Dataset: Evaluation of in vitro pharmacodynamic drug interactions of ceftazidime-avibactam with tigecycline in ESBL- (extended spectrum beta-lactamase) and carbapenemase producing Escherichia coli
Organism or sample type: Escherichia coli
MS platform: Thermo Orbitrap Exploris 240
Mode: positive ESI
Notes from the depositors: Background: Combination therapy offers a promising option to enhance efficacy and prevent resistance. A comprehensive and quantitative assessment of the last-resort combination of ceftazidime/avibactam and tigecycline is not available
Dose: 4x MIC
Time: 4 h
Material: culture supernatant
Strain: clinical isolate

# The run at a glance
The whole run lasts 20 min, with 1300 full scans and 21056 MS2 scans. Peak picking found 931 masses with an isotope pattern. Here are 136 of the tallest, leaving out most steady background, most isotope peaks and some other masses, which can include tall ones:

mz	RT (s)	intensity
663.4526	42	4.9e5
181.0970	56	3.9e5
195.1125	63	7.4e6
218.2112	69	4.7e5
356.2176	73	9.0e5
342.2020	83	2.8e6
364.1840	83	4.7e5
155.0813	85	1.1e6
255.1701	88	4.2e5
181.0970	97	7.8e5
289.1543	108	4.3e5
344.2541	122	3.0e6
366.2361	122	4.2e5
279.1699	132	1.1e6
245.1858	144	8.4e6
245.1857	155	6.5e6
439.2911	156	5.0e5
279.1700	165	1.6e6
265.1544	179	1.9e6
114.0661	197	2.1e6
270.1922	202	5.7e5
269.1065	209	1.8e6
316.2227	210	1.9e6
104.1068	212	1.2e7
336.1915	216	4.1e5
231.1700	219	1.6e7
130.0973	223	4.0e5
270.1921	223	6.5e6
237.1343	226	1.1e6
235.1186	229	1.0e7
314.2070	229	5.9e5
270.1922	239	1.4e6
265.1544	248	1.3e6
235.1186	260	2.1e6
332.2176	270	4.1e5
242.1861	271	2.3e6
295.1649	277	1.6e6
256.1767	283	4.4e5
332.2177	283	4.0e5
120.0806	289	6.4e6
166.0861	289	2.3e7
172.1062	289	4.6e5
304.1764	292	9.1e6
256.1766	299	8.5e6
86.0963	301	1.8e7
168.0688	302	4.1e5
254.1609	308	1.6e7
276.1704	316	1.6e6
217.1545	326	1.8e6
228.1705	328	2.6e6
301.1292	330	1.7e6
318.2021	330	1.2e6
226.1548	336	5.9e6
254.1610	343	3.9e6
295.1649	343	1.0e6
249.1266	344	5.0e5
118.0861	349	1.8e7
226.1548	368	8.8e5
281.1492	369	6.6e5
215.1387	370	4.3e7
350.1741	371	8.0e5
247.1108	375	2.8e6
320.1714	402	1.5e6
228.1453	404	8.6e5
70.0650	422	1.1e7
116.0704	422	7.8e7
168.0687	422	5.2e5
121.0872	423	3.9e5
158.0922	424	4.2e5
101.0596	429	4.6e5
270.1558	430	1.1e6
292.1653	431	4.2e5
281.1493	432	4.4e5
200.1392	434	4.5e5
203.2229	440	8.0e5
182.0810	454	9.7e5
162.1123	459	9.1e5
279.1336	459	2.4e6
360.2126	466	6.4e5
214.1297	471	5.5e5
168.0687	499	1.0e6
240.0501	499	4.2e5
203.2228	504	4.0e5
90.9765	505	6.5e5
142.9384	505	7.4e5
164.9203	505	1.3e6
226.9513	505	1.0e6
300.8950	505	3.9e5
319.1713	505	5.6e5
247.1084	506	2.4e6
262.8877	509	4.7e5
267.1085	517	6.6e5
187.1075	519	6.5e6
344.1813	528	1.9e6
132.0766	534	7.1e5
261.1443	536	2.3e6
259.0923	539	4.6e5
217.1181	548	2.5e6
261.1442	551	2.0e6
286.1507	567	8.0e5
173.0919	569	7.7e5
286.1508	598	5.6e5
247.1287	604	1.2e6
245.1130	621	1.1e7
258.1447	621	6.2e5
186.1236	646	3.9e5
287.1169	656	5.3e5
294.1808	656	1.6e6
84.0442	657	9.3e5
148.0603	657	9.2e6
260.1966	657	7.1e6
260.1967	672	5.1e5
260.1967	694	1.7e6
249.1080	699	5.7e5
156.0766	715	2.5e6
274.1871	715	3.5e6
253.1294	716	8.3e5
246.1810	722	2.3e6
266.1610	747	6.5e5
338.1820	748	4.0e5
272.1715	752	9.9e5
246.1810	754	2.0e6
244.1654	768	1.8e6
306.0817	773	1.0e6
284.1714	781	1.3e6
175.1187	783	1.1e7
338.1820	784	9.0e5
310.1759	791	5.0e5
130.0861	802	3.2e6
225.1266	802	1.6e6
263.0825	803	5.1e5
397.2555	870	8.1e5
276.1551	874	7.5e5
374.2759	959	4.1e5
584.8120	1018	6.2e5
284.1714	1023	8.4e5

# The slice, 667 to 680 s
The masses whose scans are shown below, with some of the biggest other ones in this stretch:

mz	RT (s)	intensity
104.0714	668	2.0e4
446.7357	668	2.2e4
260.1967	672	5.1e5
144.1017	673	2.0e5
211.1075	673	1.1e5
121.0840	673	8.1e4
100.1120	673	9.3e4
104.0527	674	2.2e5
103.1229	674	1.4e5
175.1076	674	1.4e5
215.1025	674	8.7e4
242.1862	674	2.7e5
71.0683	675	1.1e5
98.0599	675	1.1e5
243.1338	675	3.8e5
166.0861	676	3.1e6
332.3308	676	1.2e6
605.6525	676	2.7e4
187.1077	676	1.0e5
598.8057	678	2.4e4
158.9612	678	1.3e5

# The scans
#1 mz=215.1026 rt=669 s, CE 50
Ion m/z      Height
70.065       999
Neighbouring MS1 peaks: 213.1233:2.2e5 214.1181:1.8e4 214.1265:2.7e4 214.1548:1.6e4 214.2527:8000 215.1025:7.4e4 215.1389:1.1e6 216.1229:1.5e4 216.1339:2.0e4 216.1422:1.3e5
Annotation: Tentative composition C9H15N2O4+. The spectrum may be mixed.
Peaks:
  70.065 = C4H8N+
Chance of each structure for C9H16N2O5 [M+H-H2O]+:
  10% N2-Succinyl-ornithine, NCCCC(NC(=O)CCC(=O)O)C(=O)O
  90% not listed

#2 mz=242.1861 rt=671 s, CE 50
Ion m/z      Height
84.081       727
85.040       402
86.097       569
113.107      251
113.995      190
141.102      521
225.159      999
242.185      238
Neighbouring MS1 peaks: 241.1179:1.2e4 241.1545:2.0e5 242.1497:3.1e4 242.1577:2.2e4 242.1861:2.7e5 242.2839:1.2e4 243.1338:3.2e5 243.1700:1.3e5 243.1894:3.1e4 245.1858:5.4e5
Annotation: C12H24N3O2+; most likely C12H23N3O2 as [M+H]+. No structure assigned.
Peaks:
  242.185 = C12H24N3O2+ precursor
  225.159 = C12H21N2O2+ loss of NH3
  141.102 = C7H13N2O+
  113.107 = C6H13N2+
  86.097 = C5H12N+
  85.040 = C3H5N2O+
  84.081 = C5H10N+
Chance of each structure for C12H23N3O2 [M+H]+:
  34% 3-(4-aminobutyl)-6-(2-methylpropyl)piperazine-2,5-dione, CC(C)CC1NC(=O)C(CCCCN)NC1=O
  12% 3-(4-aminobutyl)-6-[(2S)-butan-2-yl]piperazine-2,5-dione, CCC(C)C1NC(=O)C(CCCCN)NC1=O (in silico)
  54% not listed

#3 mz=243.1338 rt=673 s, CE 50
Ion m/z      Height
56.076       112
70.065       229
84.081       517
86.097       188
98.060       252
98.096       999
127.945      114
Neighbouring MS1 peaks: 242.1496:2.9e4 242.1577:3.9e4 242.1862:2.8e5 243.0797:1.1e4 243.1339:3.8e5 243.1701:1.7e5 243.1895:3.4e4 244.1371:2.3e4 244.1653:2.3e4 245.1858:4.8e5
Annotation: Composition C11H19N2O4+; not identified further.
Peaks:
  98.096 = C6H12N+
  98.060 = C5H8NO+
  86.097 = C5H12N+
  84.081 = C5H10N+
  70.065 = C4H8N+

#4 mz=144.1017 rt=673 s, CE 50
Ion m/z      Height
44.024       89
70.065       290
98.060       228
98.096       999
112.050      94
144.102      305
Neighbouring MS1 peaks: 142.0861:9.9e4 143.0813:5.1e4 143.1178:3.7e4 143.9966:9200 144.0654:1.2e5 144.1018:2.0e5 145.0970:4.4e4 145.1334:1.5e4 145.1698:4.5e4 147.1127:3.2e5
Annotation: Composition C7H14NO2+; not identified further. Class: Carboxylic acids and derivatives.
Peaks:
  144.102 = C7H14NO2+ precursor
  98.096 = C6H12N+ loss of CH2O2
  98.060 = C5H8NO+ loss of C2H6O
  70.065 = C4H8N+ loss of C3H6O2

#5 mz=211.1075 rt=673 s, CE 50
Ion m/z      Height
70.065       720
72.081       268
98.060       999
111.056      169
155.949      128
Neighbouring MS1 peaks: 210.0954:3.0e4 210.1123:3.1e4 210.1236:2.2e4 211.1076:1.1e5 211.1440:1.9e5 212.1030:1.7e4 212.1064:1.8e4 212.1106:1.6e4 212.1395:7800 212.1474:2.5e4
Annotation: Composition C10H15N2O3+; not identified further.
Peaks:
  111.056 = C5H7N2O+
  98.060 = C5H8NO+
  72.081 = C4H10N+
  70.065 = C4H8N+

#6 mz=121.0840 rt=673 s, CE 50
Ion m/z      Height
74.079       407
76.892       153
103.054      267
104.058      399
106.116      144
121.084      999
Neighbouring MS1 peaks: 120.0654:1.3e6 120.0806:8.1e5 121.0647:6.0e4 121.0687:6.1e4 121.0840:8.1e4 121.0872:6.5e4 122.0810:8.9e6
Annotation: Composition C8H10N+; not identified further. The selected precursor is its M+1 isotope peak. The spectrum may be mixed.

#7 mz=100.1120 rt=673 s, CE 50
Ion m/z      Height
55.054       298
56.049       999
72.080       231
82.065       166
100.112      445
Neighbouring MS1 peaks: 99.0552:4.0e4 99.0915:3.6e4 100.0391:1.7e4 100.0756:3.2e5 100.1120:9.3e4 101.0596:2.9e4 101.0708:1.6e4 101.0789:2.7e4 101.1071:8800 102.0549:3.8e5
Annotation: C6H14N+; most likely C6H13N as [M+H]+. No structure assigned.
Peaks:
  100.112 = C6H14N+ precursor
  72.080 = C4H10N+ loss of C2H4
  56.049 = C3H6N+ loss of C3H8
  55.054 = C4H7+ loss of C2H7N
Chance of each structure for C6H13N [M+H]+:
  21% Cyclohexylamine, NC1CCCCC1
  8% 4-Methylpiperidine, CC1CCNCC1
  3% Hexamethyleneimine, C1CCCNCC1
  68% not listed

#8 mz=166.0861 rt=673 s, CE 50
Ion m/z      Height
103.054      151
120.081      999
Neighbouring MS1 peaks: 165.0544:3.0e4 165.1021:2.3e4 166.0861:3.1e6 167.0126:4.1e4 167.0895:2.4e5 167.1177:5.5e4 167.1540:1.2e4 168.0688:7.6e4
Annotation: [M+H]+, C9H11NO2, NC(Cc1ccccc1)C(=O)O, Phenylalanine [level 2]. Class: Carboxylic acids and derivatives.
Peaks:
  120.081 = C8H10N+ loss of CH2O2
  103.054 = C8H7+ loss of CH5NO2

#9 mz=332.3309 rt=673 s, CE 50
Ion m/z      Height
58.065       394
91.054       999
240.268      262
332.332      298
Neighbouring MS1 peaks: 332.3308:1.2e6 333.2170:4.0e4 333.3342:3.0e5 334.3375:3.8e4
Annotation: Benzyl-dimethyl-tetradecylammonium, CCCCCCCCCCCCCC[N+](C)(C)Cc1ccccc1 or a close isomer (C23H42N, [M]+). Class: Benzene and substituted derivatives.
Peaks:
  332.332 = C23H42N+ precursor
  240.268 = C16H34N+ loss of C7H8
  91.054 = C7H7+
  58.065 = C3H8N+

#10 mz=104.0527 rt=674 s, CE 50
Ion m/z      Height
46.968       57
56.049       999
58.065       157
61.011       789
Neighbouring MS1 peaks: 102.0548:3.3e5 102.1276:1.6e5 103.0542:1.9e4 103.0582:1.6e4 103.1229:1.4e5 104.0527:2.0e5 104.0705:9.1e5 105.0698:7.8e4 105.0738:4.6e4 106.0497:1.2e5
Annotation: Composition C4H10NS+; not identified further. Possibly formed in the source.
Peaks:
  61.011 = C2H5S+ loss of C2H5N
  58.065 = C3H8N+ loss of CH2S
  56.049 = C3H6N+ loss of CH4S

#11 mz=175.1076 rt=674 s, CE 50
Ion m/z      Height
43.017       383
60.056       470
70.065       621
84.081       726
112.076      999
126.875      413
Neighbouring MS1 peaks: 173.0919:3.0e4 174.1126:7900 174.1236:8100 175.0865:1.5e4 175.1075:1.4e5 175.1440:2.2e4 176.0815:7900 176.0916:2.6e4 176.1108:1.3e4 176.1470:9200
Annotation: Composition C7H15N2O3+; not identified further. Class: Carboxylic acids and derivatives.
Peaks:
  112.076 = C6H10NO+ loss of CH5NO2
  84.081 = C5H10N+ loss of C2H5NO3
  70.065 = C4H8N+
  43.017 = C2H3O+

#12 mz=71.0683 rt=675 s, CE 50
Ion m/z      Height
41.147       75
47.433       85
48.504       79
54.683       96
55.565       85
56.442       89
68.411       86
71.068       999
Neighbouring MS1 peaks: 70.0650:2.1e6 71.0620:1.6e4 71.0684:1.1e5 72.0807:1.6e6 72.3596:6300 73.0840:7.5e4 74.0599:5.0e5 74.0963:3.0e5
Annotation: Composition C4H8N+; not identified further. The selected precursor is its M+1 isotope peak.

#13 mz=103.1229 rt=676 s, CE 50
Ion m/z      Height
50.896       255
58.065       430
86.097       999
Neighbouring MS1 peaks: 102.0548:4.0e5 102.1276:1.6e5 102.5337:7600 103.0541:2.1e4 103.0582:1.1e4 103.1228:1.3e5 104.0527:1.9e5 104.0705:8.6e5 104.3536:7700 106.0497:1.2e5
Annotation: C5H15N2+; most likely C5H14N2 as [M+H]+. No structure assigned. Class: Organonitrogen compounds.
Peaks:
  86.097 = C5H12N+ loss of NH3
  58.065 = C3H8N+ loss of C2H7N
Chance of each structure for C5H14N2 [M+H]+:
  13% Dimethylaminopropylamine, CN(C)CCCN
  7% N-Isopropylethylenediamine, CC(C)NCCN
  7% 2-N'-ethylpropane-2,2-diamine, CCNC(C)(C)N
  5% 2-methylbutane-1,1-diamine, CCC(C)C(N)N
  68% not listed

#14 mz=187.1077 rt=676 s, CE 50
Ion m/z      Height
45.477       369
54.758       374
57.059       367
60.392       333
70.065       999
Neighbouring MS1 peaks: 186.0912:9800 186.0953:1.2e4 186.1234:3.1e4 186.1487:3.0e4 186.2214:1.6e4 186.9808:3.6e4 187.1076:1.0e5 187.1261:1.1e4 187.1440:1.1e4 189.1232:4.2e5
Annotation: Tentative composition C8H15N2O3+. A better scan would help confirm this. Much of the strong signal is not assigned to this ion.

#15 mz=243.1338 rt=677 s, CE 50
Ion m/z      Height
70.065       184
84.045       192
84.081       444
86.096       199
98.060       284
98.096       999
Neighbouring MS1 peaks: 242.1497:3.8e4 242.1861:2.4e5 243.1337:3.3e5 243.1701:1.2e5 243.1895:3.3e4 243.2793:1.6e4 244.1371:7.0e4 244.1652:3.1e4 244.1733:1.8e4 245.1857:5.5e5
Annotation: Composition C11H19N2O4+; not identified further.
Peaks:
  98.096 = C6H12N+
  98.060 = C5H8NO+
  86.096 = C5H12N+
  84.081 = C5H10N+
  84.045 = C4H6NO+
  70.065 = C4H8N+

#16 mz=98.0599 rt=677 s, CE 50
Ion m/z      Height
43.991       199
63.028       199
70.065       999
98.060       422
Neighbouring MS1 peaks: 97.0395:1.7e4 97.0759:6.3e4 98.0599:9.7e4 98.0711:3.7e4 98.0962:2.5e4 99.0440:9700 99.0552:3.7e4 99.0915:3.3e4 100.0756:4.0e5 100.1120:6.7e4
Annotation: Composition C5H8NO+; not identified further.
Peaks:
  98.060 = C5H8NO+ precursor
  70.065 = C4H8N+ loss of CO

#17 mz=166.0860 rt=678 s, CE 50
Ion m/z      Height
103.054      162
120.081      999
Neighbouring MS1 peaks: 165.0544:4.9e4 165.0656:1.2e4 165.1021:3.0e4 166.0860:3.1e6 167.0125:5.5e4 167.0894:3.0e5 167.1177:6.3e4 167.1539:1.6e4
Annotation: Level 2: Phenylalanine | C9H11NO2 | [M+H]+ | NC(Cc1ccccc1)C(=O)O. Compound class: Organic acids and derivatives / Carboxylic acids and derivatives.
Peaks:
  120.081 = C8H10N+ loss of CH2O2
  103.054 = C8H7+ loss of CH5NO2

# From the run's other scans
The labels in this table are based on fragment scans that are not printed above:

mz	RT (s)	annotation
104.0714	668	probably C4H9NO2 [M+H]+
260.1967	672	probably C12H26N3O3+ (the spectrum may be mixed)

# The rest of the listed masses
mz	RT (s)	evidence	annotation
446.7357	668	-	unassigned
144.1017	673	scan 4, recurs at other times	C7H14NO2+ (perhaps background, or a peak's tail)
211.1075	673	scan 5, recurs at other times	C10H15N2O3+ (perhaps background, or a peak's tail)
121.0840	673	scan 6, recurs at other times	perhaps an isotope peak of C8H10N+ (perhaps background, or a peak's tail)
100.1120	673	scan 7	probably C6H13N [M+H]+
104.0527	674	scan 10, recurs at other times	C4H10NS+ (perhaps background, or a peak's tail)
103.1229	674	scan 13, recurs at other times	probably C5H14N2 [M+H]+ (perhaps background, or a peak's tail)
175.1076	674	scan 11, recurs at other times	C7H15N2O3+ (perhaps background, or a peak's tail)
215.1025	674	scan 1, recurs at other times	tentatively C9H15N2O4+ (the spectrum may be mixed) (perhaps background, or a peak's tail)
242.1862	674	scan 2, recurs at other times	probably C12H23N3O2 [M+H]+ (perhaps background, or a peak's tail)
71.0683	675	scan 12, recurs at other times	perhaps an isotope peak of C4H8N+ (perhaps background, or a peak's tail)
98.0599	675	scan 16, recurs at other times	C5H8NO+ (perhaps background, or a peak's tail)
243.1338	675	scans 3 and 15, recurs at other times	C11H19N2O4+ (perhaps background, or a peak's tail)
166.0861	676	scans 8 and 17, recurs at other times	putatively Phenylalanine, C9H11NO2 [M+H]+ (perhaps background, or a peak's tail)
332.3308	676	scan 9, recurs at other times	Benzyl-dimethyl-tetradecylammonium or an isomer, C23H42N [M]+, usually a lab contaminant (perhaps background, or a peak's tail)
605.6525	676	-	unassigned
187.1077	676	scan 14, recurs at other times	tentatively C8H15N2O3+ (the spectrum may be mixed) (perhaps background, or a peak's tail)
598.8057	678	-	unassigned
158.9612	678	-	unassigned